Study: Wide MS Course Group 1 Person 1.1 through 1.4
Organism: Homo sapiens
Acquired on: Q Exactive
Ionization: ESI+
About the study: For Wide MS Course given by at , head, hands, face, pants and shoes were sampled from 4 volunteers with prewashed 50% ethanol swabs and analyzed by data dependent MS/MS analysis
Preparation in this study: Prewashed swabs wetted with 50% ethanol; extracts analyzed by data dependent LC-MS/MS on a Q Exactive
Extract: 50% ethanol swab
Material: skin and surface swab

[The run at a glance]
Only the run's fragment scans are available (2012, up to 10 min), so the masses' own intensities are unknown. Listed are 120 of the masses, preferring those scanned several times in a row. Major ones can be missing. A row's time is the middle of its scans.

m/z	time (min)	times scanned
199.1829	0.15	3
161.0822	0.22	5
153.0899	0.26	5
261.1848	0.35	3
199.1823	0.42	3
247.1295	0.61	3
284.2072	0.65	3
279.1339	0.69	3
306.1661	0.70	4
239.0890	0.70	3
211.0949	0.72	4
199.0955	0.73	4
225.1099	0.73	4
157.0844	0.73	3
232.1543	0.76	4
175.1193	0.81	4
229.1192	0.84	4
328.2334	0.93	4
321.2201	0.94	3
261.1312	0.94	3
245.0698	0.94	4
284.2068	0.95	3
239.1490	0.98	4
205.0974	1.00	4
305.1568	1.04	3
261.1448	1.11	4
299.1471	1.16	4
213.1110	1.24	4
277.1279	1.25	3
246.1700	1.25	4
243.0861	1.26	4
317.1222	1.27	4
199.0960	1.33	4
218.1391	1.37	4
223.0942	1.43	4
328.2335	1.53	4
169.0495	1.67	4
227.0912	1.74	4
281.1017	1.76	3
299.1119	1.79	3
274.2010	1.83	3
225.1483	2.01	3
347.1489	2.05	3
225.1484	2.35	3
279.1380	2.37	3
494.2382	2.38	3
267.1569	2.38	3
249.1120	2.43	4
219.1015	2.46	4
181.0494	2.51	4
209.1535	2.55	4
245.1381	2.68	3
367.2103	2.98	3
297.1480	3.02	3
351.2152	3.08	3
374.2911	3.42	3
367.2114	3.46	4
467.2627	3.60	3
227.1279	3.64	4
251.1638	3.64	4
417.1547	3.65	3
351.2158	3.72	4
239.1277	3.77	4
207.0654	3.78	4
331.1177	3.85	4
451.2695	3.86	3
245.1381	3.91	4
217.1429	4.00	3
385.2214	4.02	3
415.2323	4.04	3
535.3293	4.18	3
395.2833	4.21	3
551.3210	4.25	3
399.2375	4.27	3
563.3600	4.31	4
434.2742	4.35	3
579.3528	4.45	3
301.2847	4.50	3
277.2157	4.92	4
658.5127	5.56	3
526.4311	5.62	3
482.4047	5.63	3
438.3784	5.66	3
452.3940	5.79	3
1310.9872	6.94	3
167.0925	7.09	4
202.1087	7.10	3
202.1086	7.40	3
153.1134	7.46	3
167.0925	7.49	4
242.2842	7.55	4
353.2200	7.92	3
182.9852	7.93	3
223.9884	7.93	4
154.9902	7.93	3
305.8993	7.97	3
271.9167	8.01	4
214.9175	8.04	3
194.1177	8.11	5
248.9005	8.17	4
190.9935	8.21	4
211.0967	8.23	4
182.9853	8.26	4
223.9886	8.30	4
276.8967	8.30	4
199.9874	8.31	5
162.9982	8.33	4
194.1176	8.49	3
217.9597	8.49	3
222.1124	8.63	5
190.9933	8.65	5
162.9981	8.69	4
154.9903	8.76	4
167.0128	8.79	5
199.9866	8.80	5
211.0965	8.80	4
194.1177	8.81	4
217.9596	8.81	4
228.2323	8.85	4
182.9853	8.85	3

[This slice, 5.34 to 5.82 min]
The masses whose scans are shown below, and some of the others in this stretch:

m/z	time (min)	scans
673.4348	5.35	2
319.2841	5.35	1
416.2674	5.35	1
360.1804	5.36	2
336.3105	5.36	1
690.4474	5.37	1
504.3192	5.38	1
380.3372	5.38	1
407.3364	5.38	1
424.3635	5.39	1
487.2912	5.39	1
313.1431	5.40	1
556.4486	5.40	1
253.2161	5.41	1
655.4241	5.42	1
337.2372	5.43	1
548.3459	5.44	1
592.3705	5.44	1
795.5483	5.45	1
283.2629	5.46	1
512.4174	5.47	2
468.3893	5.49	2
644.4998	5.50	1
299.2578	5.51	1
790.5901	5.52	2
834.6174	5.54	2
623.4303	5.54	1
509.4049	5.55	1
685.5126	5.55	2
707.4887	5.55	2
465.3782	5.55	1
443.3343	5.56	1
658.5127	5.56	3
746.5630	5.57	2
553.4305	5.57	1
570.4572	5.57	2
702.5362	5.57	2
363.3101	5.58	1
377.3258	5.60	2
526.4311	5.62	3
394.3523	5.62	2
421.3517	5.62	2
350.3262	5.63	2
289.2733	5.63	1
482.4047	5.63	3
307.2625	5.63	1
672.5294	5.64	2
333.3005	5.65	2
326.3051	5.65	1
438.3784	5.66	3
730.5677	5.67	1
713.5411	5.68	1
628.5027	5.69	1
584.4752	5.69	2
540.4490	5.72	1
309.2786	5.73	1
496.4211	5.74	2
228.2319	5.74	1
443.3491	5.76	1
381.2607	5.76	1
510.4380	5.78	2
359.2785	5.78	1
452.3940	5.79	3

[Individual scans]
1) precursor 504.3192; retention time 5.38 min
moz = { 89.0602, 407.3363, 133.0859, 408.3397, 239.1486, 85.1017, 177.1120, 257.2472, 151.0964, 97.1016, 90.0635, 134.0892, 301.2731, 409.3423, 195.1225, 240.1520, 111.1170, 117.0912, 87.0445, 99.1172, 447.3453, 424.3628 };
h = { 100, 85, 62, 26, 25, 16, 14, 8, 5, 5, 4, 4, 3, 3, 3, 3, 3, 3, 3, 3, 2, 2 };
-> [M+NH4]+ of C22H46O9S; probably C12-alkyl-5-ethoxy-sulfate, CCCCCCCCCCCCOCCOCCOCCOCCOCCOS(=O)(=O)O or a near isomer. (p = 0.74). Likely class: Organic sulfuric acids and derivatives.
Peaks:
  m/z 407.3363 C22H47O6+ (loss of H3NO3S)
  m/z 257.2472 C16H33O2+
  m/z 239.1486 C10H23O6+
  m/z 177.1120 C8H17O4+
  m/z 151.0964 C6H15O4+
  m/z 133.0859 C6H13O3+
  m/z 97.1016 C7H13+
  m/z 89.0602 C4H9O2+
  m/z 85.1017 C6H13+

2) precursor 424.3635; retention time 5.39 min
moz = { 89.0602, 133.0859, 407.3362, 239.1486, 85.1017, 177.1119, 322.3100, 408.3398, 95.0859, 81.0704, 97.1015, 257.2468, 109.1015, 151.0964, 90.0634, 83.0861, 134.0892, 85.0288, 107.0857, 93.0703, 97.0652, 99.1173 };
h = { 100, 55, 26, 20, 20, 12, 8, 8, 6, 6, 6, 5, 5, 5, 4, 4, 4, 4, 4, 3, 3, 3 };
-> [M+NH4]+ of C22H46O6; probably Laureth-5, CCCCCCCCCCCCOCCOCCOCCOCCOCCO or a near isomer. (p = 0.80). Likely class: Organooxygen compounds.
Peaks:
  m/z 407.3362 C22H47O6+ (loss of NH3)
  m/z 322.3100 C21H40NO+
  m/z 239.1486 C10H23O6+
  m/z 151.0964 C6H15O4+
  m/z 109.1015 C8H13+
  m/z 97.1015 C7H13+
  m/z 95.0859 C7H11+
  m/z 85.1017 C6H13+
  m/z 83.0861 C6H11+
  m/z 81.0704 C6H9+

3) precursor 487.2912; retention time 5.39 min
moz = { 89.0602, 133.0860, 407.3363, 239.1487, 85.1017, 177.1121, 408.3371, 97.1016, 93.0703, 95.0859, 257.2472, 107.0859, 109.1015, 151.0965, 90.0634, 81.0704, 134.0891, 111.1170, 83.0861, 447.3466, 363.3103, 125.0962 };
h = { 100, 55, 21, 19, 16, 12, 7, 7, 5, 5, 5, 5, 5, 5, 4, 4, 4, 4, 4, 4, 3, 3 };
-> Comes out with scan 1, and together they fit one molecule, C22H46O9S, as [M+NH4]+ there and [M+H]+ here. Tentatively C12-alkyl-5-ethoxy-sulfate, CCCCCCCCCCCCOCCOCCOCCOCCOCCOS(=O)(=O)O or a related isomer (C22H46O9S, [M+H]+). (p = 0.61). Likely class: Organic sulfuric acids and derivatives.
Peaks:
  m/z 407.3363 C22H47O6+ (loss of SO3)
  m/z 257.2472 C16H33O2+
  m/z 239.1487 C10H23O6+
  m/z 177.1121 C8H17O4+
  m/z 151.0965 C6H15O4+
  m/z 133.0860 C6H13O3+
  m/z 109.1015 C8H13+
  m/z 107.0859 C8H11+
  m/z 97.1016 C7H13+
  m/z 95.0859 C7H11+
  m/z 93.0703 C7H9+
  m/z 89.0602 C4H9O2+
  m/z 85.1017 C6H13+
  m/z 81.0704 C6H9+

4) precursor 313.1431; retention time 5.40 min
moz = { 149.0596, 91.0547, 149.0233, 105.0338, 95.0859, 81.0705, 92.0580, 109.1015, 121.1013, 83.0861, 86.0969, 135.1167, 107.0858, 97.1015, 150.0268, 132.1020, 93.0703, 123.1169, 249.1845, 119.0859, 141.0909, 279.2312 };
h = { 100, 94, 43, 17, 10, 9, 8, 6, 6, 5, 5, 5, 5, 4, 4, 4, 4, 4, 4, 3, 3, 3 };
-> Ion formula C19H21O4+; adduct and structure open. Possibly formed in the source. (p = 1.00).
Peaks:
  m/z 149.0596 C9H9O2+
  m/z 149.0233 C8H5O3+
  m/z 135.1167 C10H15+
  m/z 109.1015 C8H13+
  m/z 107.0858 C8H11+
  m/z 105.0338 C7H5O+
  m/z 97.1015 C7H13+
  m/z 95.0859 C7H11+
  m/z 91.0547 C7H7+
  m/z 83.0861 C6H11+
  m/z 81.0705 C6H9+

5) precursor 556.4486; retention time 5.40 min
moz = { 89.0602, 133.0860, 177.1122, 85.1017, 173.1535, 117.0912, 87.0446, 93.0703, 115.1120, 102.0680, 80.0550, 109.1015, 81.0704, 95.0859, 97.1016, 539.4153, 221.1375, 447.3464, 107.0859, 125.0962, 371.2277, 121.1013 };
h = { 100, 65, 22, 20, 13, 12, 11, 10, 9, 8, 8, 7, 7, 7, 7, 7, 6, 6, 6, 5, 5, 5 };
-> Low-mass fragments fit 133.0860 C6H13O3+, 117.0912 C6H13O2+, 115.1120 C7H15O+, 109.1015 C8H13+, 107.0859 C8H11+, 97.1016 C7H13+, 95.0859 C7H11+, 93.0703 C7H9+, 89.0602 C4H9O2+, 87.0446 C4H7O2+, 85.1017 C6H13+, 81.0704 C6H9+. Possible markers: 133.0860 (polyethylene glycol unit), 89.0602 (polyethylene glycol unit). No confident formula. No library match.

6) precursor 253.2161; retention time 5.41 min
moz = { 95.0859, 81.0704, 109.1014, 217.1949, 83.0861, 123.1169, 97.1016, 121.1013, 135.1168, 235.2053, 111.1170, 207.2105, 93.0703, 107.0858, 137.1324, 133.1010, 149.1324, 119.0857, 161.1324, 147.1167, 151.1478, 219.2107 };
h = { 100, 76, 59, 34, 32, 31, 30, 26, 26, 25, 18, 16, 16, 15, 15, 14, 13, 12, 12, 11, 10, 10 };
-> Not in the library, but it fragments like FA 20:2 offset by -56.0626 = -C4H8. So [M+H]+ of C16H28O2. Most simply C4H8 fewer (shorter chain), position undetermined. The scaffold is a hypothesis.
Peaks:
  m/z 235.2053 C16H27O+ (loss of H2O)
  m/z 217.1949 C16H25+ (loss of 2 H2O)
  m/z 151.1478 C11H19+
  m/z 149.1324 C11H17+
  m/z 137.1324 C10H17+
  m/z 135.1168 C10H15+
  m/z 133.1010 C10H13+
  m/z 123.1169 C9H15+
  m/z 119.0857 C9H11+
  m/z 111.1170 C8H15+
  m/z 109.1014 C8H13+
  m/z 107.0858 C8H11+
  m/z 97.1016 C7H13+
  m/z 95.0859 C7H11+
  m/z 93.0703 C7H9+
  m/z 83.0861 C6H11+
  m/z 81.0704 C6H9+

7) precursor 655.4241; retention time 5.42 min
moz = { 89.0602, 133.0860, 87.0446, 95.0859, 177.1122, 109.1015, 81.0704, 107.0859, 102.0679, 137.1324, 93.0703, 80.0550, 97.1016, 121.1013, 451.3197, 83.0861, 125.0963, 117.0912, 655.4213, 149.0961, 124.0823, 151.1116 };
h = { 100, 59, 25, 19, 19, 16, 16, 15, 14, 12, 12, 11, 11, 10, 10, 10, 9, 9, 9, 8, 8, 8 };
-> Low-mass fragments fit 149.0961 C10H13O+, 137.1324 C10H17+, 133.0860 C6H13O3+, 117.0912 C6H13O2+, 109.1015 C8H13+, 107.0859 C8H11+, 97.1016 C7H13+, 95.0859 C7H11+, 93.0703 C7H9+, 89.0602 C4H9O2+, 87.0446 C4H7O2+, 83.0861 C6H11+, 81.0704 C6H9+. Possible markers: 133.0860 (polyethylene glycol unit), 89.0602 (polyethylene glycol unit). Candidate ion formulas, none certain: C32H63O13+, score 0.40. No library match.

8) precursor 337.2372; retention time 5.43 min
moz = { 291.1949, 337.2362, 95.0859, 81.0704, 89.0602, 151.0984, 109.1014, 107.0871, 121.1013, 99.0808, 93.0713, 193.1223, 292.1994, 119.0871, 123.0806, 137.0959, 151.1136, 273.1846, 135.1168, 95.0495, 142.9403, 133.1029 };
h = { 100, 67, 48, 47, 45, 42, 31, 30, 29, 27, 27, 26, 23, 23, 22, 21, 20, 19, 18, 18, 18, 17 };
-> Ion formula C20H33O4+; adduct and structure open. (p = 1.00).
Peaks:
  m/z 337.2362 precursor
  m/z 291.1949 C18H27O3+ (loss of C2H6O)
  m/z 273.1846 C18H25O2+
  m/z 193.1223 C12H17O2+
  m/z 137.0959 C9H13O+
  m/z 135.1168 C10H15+
  m/z 109.1014 C8H13+
  m/z 99.0808 C6H11O+
  m/z 95.0859 C7H11+
  m/z 95.0495 C6H7O+
  m/z 81.0704 C6H9+

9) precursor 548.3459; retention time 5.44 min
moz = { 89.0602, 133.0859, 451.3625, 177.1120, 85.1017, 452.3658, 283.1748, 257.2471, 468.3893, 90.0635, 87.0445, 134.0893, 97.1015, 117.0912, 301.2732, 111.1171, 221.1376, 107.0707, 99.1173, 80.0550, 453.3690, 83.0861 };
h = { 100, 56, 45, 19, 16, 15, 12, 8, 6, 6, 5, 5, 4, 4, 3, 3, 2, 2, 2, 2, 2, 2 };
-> Tentatively CCCCCCCCCCCCOCCOCCOCCOCCOCCOCCOS(=O)(=O)O or a related isomer (C24H50O10S, [M+NH4]+). (p = 0.69). Likely class: Organic sulfuric acids and derivatives.
Peaks:
  m/z 451.3625 C24H51O7+ (loss of H3NO3S)
  m/z 283.1748 C12H27O7+
  m/z 257.2471 C16H33O2+
  m/z 177.1120 C8H17O4+
  m/z 133.0859 C6H13O3+
  m/z 89.0602 C4H9O2+
  m/z 87.0445 C4H7O2+
  m/z 85.1017 C6H13+

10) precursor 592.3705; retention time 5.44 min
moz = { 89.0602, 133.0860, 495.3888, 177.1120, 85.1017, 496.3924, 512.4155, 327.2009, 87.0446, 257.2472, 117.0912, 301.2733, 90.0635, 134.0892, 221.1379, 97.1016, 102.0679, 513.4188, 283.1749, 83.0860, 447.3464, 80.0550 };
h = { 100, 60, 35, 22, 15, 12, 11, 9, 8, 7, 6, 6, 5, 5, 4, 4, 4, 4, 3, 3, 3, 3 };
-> Tentatively CCCCCCCCCCCCOCCOCCOCCOCCOCCOCCOCCOS(=O)(=O)O or a related isomer (C26H54O11S, [M+NH4]+). (p = 0.56). Likely class: Organic sulfuric acids and derivatives.
Peaks:
  m/z 495.3888 C26H55O8+ (loss of H3NO3S)
  m/z 327.2009 C14H31O8+
  m/z 301.2733 C18H37O3+
  m/z 257.2472 C16H33O2+
  m/z 221.1379 C10H21O5+
  m/z 177.1120 C8H17O4+
  m/z 133.0860 C6H13O3+
  m/z 117.0912 C6H13O2+
  m/z 97.1016 C7H13+
  m/z 89.0602 C4H9O2+
  m/z 87.0446 C4H7O2+
  m/z 85.1017 C6H13+

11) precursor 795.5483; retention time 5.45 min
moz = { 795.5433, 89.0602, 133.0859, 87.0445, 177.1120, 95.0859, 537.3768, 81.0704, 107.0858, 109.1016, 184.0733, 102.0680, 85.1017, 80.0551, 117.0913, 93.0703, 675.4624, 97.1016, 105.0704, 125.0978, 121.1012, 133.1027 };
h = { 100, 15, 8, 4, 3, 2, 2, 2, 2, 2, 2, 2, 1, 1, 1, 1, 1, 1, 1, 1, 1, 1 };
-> Low-mass fragments fit 133.0859 C6H13O3+, 117.0913 C6H13O2+, 109.1016 C8H13+, 107.0858 C8H11+, 105.0704 C8H9+, 97.1016 C7H13+, 95.0859 C7H11+, 93.0703 C7H9+, 89.0602 C4H9O2+, 87.0445 C4H7O2+, 85.1017 C6H13+, 81.0704 C6H9+. Possible markers: 133.0859 (polyethylene glycol unit), 89.0602 (polyethylene glycol unit). No confident formula. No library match.

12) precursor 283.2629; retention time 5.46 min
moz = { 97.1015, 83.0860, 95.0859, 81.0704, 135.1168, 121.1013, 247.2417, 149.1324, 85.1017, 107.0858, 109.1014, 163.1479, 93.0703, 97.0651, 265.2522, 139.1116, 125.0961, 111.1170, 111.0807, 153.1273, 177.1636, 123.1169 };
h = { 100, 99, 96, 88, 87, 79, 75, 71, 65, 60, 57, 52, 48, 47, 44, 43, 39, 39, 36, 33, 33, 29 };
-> C18H34O2, [M+H]+: FA 18:1 or an isomer (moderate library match). The chain is known only by its carbons and double bonds. Belongs to fatty acid.
Peaks:
  m/z 265.2522 C18H33O+ (loss of H2O)
  m/z 247.2417 C18H31+ (loss of 2 H2O)
  m/z 153.1273 C10H17O+
  m/z 149.1324 C11H17+
  m/z 139.1116 C9H15O+
  m/z 135.1168 C10H15+
  m/z 123.1169 C9H15+
  m/z 111.1170 C8H15+
  m/z 111.0807 C7H11O+
  m/z 109.1014 C8H13+
  m/z 107.0858 C8H11+
  m/z 97.1015 C7H13+
  m/z 97.0651 C6H9O+
  m/z 95.0859 C7H11+

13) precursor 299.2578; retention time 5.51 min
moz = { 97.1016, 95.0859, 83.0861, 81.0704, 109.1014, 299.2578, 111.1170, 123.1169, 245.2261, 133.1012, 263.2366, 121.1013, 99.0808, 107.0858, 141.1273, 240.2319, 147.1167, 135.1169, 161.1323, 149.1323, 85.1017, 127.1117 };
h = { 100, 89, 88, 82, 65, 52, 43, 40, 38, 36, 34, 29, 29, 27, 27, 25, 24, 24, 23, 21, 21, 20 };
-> Ion formula C18H35O3+; adduct and structure open. (p = 1.00).
Peaks:
  m/z 299.2578 precursor
  m/z 263.2366 C18H31O+ (loss of 2 H2O)
  m/z 245.2261 C18H29+ (loss of 3 H2O)
  m/z 161.1323 C12H17+
  m/z 149.1323 C11H17+
  m/z 147.1167 C11H15+
  m/z 141.1273 C9H17O+
  m/z 135.1169 C10H15+
  m/z 133.1012 C10H13+
  m/z 127.1117 C8H15O+
  m/z 123.1169 C9H15+
  m/z 111.1170 C8H15+
  m/z 109.1014 C8H13+
  m/z 107.0858 C8H11+
  m/z 99.0808 C6H11O+
  m/z 97.1016 C7H13+
  m/z 95.0859 C7H11+
  m/z 85.1017 C6H13+
  m/z 83.0861 C6H11+
  m/z 81.0704 C6H9+

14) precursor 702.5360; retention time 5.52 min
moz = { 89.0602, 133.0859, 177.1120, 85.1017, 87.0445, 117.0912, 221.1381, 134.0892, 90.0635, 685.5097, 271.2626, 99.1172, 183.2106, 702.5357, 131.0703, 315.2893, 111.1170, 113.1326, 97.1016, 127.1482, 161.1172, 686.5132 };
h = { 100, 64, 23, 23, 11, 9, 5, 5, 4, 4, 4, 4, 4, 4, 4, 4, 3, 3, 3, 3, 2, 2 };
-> Ion C35H76NO12+, likely [M+NH4]+ of C35H72O12; structure open. (p = 0.92). Likely class: Organooxygen compounds.
Peaks:
  m/z 702.5357 precursor
  m/z 685.5097 C35H73O12+ (loss of NH3)
  m/z 271.2626 C17H35O2+
  m/z 221.1381 C10H21O5+
  m/z 177.1120 C8H17O4+
  m/z 133.0859 C6H13O3+
  m/z 117.0912 C6H13O2+
  m/z 89.0602 C4H9O2+
  m/z 87.0445 C4H7O2+
  m/z 85.1017 C6H13+

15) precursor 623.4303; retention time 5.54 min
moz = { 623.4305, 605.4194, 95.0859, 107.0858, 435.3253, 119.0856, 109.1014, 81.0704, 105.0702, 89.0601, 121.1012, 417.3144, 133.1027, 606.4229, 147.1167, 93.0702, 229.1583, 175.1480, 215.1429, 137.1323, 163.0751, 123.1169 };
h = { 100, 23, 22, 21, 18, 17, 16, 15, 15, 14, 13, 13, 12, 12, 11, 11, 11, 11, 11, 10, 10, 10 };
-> Ion formula C39H59O6+; adduct and structure open. (p = 0.96).
Peaks:
  m/z 623.4305 precursor
  m/z 605.4194 C39H57O5+ (loss of H2O)
  m/z 435.3253 C30H43O2+
  m/z 417.3144 C30H41O+
  m/z 229.1583 C16H21O+
  m/z 215.1429 C15H19O+
  m/z 175.1480 C13H19+
  m/z 163.0751 C10H11O2+
  m/z 147.1167 C11H15+
  m/z 137.1323 C10H17+
  m/z 123.1169 C9H15+
  m/z 119.0856 C9H11+
  m/z 109.1014 C8H13+
  m/z 107.0858 C8H11+
  m/z 105.0702 C8H9+
  m/z 95.0859 C7H11+
  m/z 93.0702 C7H9+
  m/z 81.0704 C6H9+

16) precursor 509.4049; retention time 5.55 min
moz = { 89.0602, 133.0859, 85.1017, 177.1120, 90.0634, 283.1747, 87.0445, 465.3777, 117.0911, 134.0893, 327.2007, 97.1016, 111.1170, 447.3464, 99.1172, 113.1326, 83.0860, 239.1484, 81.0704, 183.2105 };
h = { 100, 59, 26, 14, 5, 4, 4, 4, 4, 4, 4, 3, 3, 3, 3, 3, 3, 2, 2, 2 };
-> Ion C27H57O8+, likely [M+H]+ of C27H56O8; structure open. (p = 0.99). Likely class: Organooxygen compounds.
Peaks:
  m/z 465.3777 C25H53O7+ (loss of C2H4O)
  m/z 283.1747 C12H27O7+
  m/z 117.0911 C6H13O2+
  m/z 87.0445 C4H7O2+
  m/z 85.1017 C6H13+
Structure candidates for C27H56O8 [M+H]+, most likely first:
  0.13 CCCCCCCCCCCCCOCCOCCOCCOCCOCCOCCOCCO
  0.09 CC(C)CCCCCCCCCCOCCOCCOCCOCCOCCOCCOCCO
  0.78 none of these

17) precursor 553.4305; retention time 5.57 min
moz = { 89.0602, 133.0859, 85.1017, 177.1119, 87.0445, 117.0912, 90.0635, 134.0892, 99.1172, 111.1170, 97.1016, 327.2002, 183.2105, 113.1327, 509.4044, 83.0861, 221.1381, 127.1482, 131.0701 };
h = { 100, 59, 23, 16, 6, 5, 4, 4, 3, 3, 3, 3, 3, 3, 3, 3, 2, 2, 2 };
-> Ion C29H61O9+, likely [M+H]+ of C29H60O9; structure open. (p = 0.93). Likely class: Organooxygen compounds.
Peaks:
  m/z 177.1119 C8H17O4+
  m/z 133.0859 C6H13O3+
  m/z 117.0912 C6H13O2+
  m/z 89.0602 C4H9O2+
  m/z 87.0445 C4H7O2+
  m/z 85.1017 C6H13+
Structure candidates for C29H60O9 [M+H]+, most likely first:
  0.36 CCCCCCCCCCCCCOCCOCCOCCOCCOCCOCCOCCOCCO
  0.05 CC(C)CCCCCCCCCCOCCOCCOCCOCCOCCOCCOCCOCCO
  0.59 none of these

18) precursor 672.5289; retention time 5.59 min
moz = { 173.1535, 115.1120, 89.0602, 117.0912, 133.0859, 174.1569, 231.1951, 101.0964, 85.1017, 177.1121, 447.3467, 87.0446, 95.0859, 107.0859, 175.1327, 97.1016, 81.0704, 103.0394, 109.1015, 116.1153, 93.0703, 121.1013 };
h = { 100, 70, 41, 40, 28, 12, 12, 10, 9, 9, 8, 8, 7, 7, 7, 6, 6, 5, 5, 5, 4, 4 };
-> Ion C34H74NO11+, likely [M+NH4]+ of C34H70O11; structure open. (p = 0.92). Likely class: Organooxygen compounds.
Peaks:
  m/z 231.1951 C13H27O3+
  m/z 177.1121 C8H17O4+
  m/z 175.1327 C9H19O3+
  m/z 173.1535 C10H21O2+
  m/z 133.0859 C6H13O3+
  m/z 117.0912 C6H13O2+
  m/z 115.1120 C7H15O+
  m/z 109.1015 C8H13+
  m/z 107.0859 C8H11+
  m/z 103.0394 C4H7O3+
  m/z 101.0964 C6H13O+
  m/z 97.1016 C7H13+
  m/z 95.0859 C7H11+
  m/z 93.0703 C7H9+
  m/z 89.0602 C4H9O2+
  m/z 87.0446 C4H7O2+
  m/z 85.1017 C6H13+
  m/z 81.0704 C6H9+
Structure candidates for C34H70O11 [M+NH4]+, most likely first:
  0.15 CCCCOC(C)COC(C)COC(C)COC(C)COC(C)COC(C)COC(C)COC(C)COC(C)COC(C)CO
  0.12 CCCCOCC(C)OCC(C)OCC(C)OCC(C)OCC(C)OCC(C)OCC(C)OCC(C)OCC(C)OCC(C)O (in silico)
  0.73 none of these

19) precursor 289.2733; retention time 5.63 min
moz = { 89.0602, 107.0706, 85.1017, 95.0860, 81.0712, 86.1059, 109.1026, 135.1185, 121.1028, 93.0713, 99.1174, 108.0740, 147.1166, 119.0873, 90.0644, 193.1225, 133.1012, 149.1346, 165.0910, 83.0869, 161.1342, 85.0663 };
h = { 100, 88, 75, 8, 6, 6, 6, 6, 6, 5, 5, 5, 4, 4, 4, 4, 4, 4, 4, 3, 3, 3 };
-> Ion C17H37O3+, likely [M+H]+ of C17H36O3; structure open. (p = 0.99).
Peaks:
  m/z 107.0706 C4H11O3+
  m/z 99.1174 C7H15+
  m/z 95.0860 C7H11+
  m/z 85.1017 C6H13+
Structure candidates for C17H36O3 [M+H]+, most likely first:
  0.10 2-(2-tridecoxyethoxy)ethanol, CCCCCCCCCCCCCOCCOCCO
  0.90 none of these

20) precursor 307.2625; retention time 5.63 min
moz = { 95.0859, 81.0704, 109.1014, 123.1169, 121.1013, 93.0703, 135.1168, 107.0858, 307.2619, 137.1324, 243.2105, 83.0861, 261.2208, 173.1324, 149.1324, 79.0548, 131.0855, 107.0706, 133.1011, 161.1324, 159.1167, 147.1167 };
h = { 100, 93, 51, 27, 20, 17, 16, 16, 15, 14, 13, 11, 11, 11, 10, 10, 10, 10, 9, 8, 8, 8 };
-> Ion formula C20H35O2+; adduct and structure open. (p = 1.00). Likely class: Fatty Acyls.
Peaks:
  m/z 307.2619 precursor
  m/z 261.2208 C18H29O+ (loss of C2H6O)
  m/z 243.2105 C18H27+
  m/z 161.1324 C12H17+
  m/z 159.1167 C12H15+
  m/z 149.1324 C11H17+
  m/z 147.1167 C11H15+
  m/z 137.1324 C10H17+
  m/z 135.1168 C10H15+
  m/z 133.1011 C10H13+
  m/z 131.0855 C10H11+
  m/z 123.1169 C9H15+
  m/z 109.1014 C8H13+
  m/z 107.0858 C8H11+
  m/z 95.0859 C7H11+
  m/z 93.0703 C7H9+
  m/z 83.0861 C6H11+
  m/z 81.0704 C6H9+
  m/z 79.0548 C6H7+

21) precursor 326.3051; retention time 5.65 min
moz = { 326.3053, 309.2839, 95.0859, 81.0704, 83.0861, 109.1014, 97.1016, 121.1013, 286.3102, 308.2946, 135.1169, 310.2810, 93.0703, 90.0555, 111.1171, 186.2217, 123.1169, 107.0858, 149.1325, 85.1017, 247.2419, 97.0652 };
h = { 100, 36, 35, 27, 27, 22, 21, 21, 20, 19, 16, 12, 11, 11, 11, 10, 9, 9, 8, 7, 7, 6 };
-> Ion formula C20H40NO2+; adduct and structure open. (p = 1.00).
Peaks:
  m/z 326.3053 precursor
  m/z 308.2946 C20H38NO+ (loss of H2O)
  m/z 247.2419 C18H31+
  m/z 186.2217 C12H28N+
  m/z 149.1325 C11H17+
  m/z 135.1169 C10H15+
  m/z 123.1169 C9H15+
  m/z 111.1171 C8H15+
  m/z 109.1014 C8H13+
  m/z 107.0858 C8H11+
  m/z 97.1016 C7H13+
  m/z 97.0652 C6H9O+
  m/z 95.0859 C7H11+
  m/z 93.0703 C7H9+
  m/z 90.0555 C3H8NO2+
  m/z 85.1017 C6H13+
  m/z 83.0861 C6H11+
  m/z 81.0704 C6H9+

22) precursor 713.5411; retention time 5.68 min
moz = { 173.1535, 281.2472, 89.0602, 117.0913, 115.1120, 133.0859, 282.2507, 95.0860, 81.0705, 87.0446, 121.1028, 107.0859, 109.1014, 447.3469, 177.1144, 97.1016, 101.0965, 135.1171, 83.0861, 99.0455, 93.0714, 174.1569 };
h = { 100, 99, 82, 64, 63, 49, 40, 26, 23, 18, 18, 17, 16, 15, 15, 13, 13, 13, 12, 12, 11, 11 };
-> Tentative composition C37H77O12+. This ion alone may not settle the call. (p = 0.68).
Peaks:
  m/z 281.2472 C18H33O2+
  m/z 173.1535 C10H21O2+
  m/z 135.1171 C10H15+
  m/z 133.0859 C6H13O3+
  m/z 117.0913 C6H13O2+
  m/z 115.1120 C7H15O+
  m/z 109.1014 C8H13+
  m/z 107.0859 C8H11+
  m/z 101.0965 C6H13O+
  m/z 97.1016 C7H13+
  m/z 95.0860 C7H11+
  m/z 89.0602 C4H9O2+
  m/z 87.0446 C4H7O2+
  m/z 83.0861 C6H11+
  m/z 81.0705 C6H9+

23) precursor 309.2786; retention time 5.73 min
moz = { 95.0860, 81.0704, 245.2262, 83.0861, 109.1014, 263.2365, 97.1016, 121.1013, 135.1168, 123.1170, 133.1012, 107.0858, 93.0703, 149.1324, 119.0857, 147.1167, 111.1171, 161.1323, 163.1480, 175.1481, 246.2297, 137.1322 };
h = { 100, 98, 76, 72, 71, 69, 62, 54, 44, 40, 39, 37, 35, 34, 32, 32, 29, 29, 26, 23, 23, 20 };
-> Ion formula C20H37O2+; adduct and structure open. (p = 1.00). Likely class: Fatty Acyls.
Peaks:
  m/z 263.2365 C18H31O+ (loss of C2H6O)
  m/z 245.2262 C18H29+
  m/z 163.1480 C12H19+
  m/z 161.1323 C12H17+
  m/z 149.1324 C11H17+
  m/z 147.1167 C11H15+
  m/z 137.1322 C10H17+
  m/z 135.1168 C10H15+
  m/z 133.1012 C10H13+
  m/z 123.1170 C9H15+
  m/z 119.0857 C9H11+
  m/z 111.1171 C8H15+
  m/z 109.1014 C8H13+
  m/z 107.0858 C8H11+
  m/z 97.1016 C7H13+
  m/z 95.0860 C7H11+
  m/z 93.0703 C7H9+
  m/z 83.0861 C6H11+
  m/z 81.0704 C6H9+

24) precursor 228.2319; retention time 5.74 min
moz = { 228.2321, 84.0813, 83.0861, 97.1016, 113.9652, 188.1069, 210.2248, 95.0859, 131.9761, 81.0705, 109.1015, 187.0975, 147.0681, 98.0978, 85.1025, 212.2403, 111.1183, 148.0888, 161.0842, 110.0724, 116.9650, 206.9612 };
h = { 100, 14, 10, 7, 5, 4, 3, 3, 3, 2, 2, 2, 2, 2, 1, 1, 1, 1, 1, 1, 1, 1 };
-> Ion C14H30NO+, likely [M+H]+ of C14H29NO; structure open. (p = 0.96).
Peaks:
  m/z 228.2321 precursor
  m/z 109.1015 C8H13+
  m/z 97.1016 C7H13+
  m/z 95.0859 C7H11+
  m/z 84.0813 C5H10N+
  m/z 83.0861 C6H11+
  m/z 81.0705 C6H9+
Structure candidates for C14H29NO [M+H]+, most likely first:
  0.19 N-tetradecylidenehydroxylamine, CCCCCCCCCCCCCC=NO
  0.81 none of these

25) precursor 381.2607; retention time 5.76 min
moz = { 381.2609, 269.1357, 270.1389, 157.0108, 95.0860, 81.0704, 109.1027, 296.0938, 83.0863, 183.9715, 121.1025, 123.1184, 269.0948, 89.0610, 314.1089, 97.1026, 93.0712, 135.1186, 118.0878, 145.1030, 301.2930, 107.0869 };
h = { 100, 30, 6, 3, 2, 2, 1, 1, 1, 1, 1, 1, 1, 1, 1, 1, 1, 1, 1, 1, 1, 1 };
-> Tentative composition C20H38NaO5+. This ion alone may not settle the call. (p = 0.73).
Peaks:
  m/z 381.2609 precursor
  m/z 269.1357 C12H22NaO5+
  m/z 157.0108 C4H6NaO5+
  m/z 95.0860 C7H11+
  m/z 81.0704 C6H9+

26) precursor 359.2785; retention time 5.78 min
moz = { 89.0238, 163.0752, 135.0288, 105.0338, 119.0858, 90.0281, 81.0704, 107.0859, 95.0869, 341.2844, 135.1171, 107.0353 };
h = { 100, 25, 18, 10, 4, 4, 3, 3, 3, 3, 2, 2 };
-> Ion C20H39O5+, likely [M+H]+ of C20H38O5; structure open. (p = 0.74).
Peaks:
  m/z 163.0752 C10H11O2+
  m/z 135.0288 C4H7O5+
  m/z 119.0858 C9H11+
  m/z 105.0338 C7H5O+
  m/z 89.0238 C3H5O3+

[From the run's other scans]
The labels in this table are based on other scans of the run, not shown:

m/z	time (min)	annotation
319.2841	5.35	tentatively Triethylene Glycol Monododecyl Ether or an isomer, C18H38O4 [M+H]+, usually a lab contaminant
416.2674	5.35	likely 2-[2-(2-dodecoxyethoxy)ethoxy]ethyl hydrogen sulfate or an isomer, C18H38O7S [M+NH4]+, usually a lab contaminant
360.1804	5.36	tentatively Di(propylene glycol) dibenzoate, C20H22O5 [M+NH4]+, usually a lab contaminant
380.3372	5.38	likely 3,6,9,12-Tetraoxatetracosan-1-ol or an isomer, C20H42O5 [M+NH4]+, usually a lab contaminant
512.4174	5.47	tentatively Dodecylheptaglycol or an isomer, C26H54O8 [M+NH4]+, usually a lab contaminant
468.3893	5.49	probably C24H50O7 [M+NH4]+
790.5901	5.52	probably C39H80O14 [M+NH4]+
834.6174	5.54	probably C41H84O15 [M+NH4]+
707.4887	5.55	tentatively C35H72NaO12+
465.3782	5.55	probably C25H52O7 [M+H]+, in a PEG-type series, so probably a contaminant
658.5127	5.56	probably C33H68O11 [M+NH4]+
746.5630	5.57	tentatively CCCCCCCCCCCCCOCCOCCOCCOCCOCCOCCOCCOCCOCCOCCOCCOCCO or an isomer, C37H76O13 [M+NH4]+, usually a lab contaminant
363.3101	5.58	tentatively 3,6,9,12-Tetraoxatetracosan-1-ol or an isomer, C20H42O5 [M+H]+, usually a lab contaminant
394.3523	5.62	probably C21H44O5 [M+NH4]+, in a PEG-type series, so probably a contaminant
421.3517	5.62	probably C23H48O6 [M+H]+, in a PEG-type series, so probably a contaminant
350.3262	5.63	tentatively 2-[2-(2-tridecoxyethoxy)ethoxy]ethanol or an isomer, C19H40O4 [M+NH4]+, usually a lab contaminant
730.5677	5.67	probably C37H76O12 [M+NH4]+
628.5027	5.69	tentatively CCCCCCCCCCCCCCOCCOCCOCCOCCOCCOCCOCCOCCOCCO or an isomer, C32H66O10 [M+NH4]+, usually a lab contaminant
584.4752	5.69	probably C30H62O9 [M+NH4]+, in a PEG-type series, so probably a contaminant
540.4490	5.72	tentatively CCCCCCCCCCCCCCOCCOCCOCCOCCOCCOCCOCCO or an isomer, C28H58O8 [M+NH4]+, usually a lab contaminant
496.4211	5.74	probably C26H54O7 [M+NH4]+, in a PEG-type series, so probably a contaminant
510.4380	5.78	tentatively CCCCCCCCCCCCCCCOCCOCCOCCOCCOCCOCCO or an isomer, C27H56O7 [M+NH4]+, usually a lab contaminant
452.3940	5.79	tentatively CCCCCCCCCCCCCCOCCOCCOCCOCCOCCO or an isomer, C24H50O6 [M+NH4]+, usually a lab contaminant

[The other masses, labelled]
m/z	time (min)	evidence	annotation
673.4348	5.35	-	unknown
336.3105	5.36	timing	probably [M+NH4]+ of the molecule that gives 319.2841 (tentatively Triethylene Glycol Monododecyl Ether or an isomer), usually a lab contaminant
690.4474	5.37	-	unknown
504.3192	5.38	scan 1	likely C12-alkyl-5-ethoxy-sulfate or an isomer, C22H46O9S [M+NH4]+, usually a lab contaminant
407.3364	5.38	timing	probably [M+H]+ of the molecule that gives 424.3635 (likely Laureth-5 or an isomer), usually a lab contaminant
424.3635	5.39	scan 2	likely Laureth-5 or an isomer, C22H46O6 [M+NH4]+, usually a lab contaminant
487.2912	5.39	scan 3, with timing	probably [M+H]+ of the molecule that gives 504.3192 (likely C12-alkyl-5-ethoxy-sulfate or an isomer), usually a lab contaminant
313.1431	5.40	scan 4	C19H21O4+
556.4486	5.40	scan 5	unknown
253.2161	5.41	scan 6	probably C16H28O2 [M+H]+
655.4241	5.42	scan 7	unknown
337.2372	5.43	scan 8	C20H33O4+
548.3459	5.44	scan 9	tentatively CCCCCCCCCCCCOCCOCCOCCOCCOCCOCCOS(=O)(=O)O or an isomer, C24H50O10S [M+NH4]+, usually a lab contaminant
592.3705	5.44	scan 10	tentatively CCCCCCCCCCCCOCCOCCOCCOCCOCCOCCOCCOS(=O)(=O)O or an isomer, C26H54O11S [M+NH4]+, usually a lab contaminant
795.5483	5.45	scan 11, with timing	probably [M+Na]+ of the molecule that gives 790.5901 (C39H80O14)
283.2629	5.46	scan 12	tentatively FA 18:1 or an isomer, C18H34O2 [M+H]+
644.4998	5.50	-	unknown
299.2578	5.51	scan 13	C18H35O3+
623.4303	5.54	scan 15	C39H59O6+
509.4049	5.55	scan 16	probably C27H56O8 [M+H]+, in a PEG-type series, so probably a contaminant
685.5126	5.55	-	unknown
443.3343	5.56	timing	probably [M+Na]+ of the molecule that gives 421.3517 (C23H48O6), in a PEG-type series, so probably a contaminant
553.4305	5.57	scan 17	probably C29H60O9 [M+H]+, in a PEG-type series, so probably a contaminant
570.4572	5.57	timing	probably [M+NH4]+ of the molecule that gives 553.4305 (C29H60O9), in a PEG-type series, so probably a contaminant
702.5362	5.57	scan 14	probably C35H72O12 [M+NH4]+
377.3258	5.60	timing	probably [M+H]+ of the molecule that gives 394.3523 (C21H44O5), in a PEG-type series, so probably a contaminant
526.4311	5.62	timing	probably [M+NH4]+ of the molecule that gives 509.4049 (C27H56O8), in a PEG-type series, so probably a contaminant
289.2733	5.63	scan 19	probably C17H36O3 [M+H]+, in a PEG-type series, so probably a contaminant
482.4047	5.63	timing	probably [M+NH4]+ of the molecule that gives 465.3782 (C25H52O7), in a PEG-type series, so probably a contaminant
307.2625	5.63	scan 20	C20H35O2+
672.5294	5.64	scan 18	probably C34H70O11 [M+NH4]+, in a PEG-type series, so probably a contaminant
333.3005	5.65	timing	probably [M+H]+ of the molecule that gives 350.3262 (tentatively 2-[2-(2-tridecoxyethoxy)ethoxy]ethanol or an isomer), usually a lab contaminant
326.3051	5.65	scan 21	C20H40NO2+
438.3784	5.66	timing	probably [M+NH4]+ of the molecule that gives 421.3517 (C23H48O6), in a PEG-type series, so probably a contaminant
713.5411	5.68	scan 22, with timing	probably [M+H]+ of the molecule that gives 730.5677 (C37H76O12)
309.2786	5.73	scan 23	C20H37O2+
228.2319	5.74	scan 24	probably C14H29NO [M+H]+
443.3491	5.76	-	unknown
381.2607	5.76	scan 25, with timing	probably [M+Na]+ of the molecule that gives 359.2785 (C20H38O5)
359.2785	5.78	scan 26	probably C20H38O5 [M+H]+

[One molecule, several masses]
- At 5.35 min, 2 masses probably come from one molecule, tentatively Triethylene Glycol Monododecyl Ether or an isomer (C18H38O4), usually a lab contaminant: 319.2841 [M+H]+ and 336.3105 [M+NH4]+.
- At 5.38 min, 2 masses probably come from one molecule, likely C12-alkyl-5-ethoxy-sulfate or an isomer (C22H46O9S), usually a lab contaminant: 504.3192 [M+NH4]+ and 487.2912 [M+H]+.
- At 5.39 min, 2 masses probably come from one molecule, likely Laureth-5 or an isomer (C22H46O6), usually a lab contaminant: 424.3635 [M+NH4]+ and 407.3364 [M+H]+.
- At 5.52 min, 2 masses probably come from one molecule, C39H80O14: 790.5901 [M+NH4]+ and 795.5483 [M+Na]+.
- At 5.55 min, 2 masses probably come from one molecule, C27H56O8, in a PEG-type series, so probably a contaminant: 509.4049 [M+H]+ and 526.4311 [M+NH4]+.
- At 5.55 min, 2 masses probably come from one molecule, C25H52O7, in a PEG-type series, so probably a contaminant: 465.3782 [M+H]+ and 482.4047 [M+NH4]+.
- At 5.57 min, 2 masses probably come from one molecule, C29H60O9, in a PEG-type series, so probably a contaminant: 553.4305 [M+H]+ and 570.4572 [M+NH4]+.
- At 5.62 min, 2 masses probably come from one molecule, C21H44O5, in a PEG-type series, so probably a contaminant: 394.3523 [M+NH4]+ and 377.3258 [M+H]+.
- At 5.62 min, 3 masses probably come from one molecule, C23H48O6, in a PEG-type series, so probably a contaminant: 421.3517 [M+H]+, 443.3343 [M+Na]+ and 438.3784 [M+NH4]+.
- At 5.63 min, 2 masses probably come from one molecule, tentatively 2-[2-(2-tridecoxyethoxy)ethoxy]ethanol or an isomer (C19H40O4), usually a lab contaminant: 350.3262 [M+NH4]+ and 333.3005 [M+H]+.
- At 5.67 min, 2 masses probably come from one molecule, C37H76O12: 730.5677 [M+NH4]+ and 713.5411 [M+H]+.
- At 5.78 min, 2 masses probably come from one molecule, C20H38O5: 359.2785 [M+H]+ and 381.2607 [M+Na]+.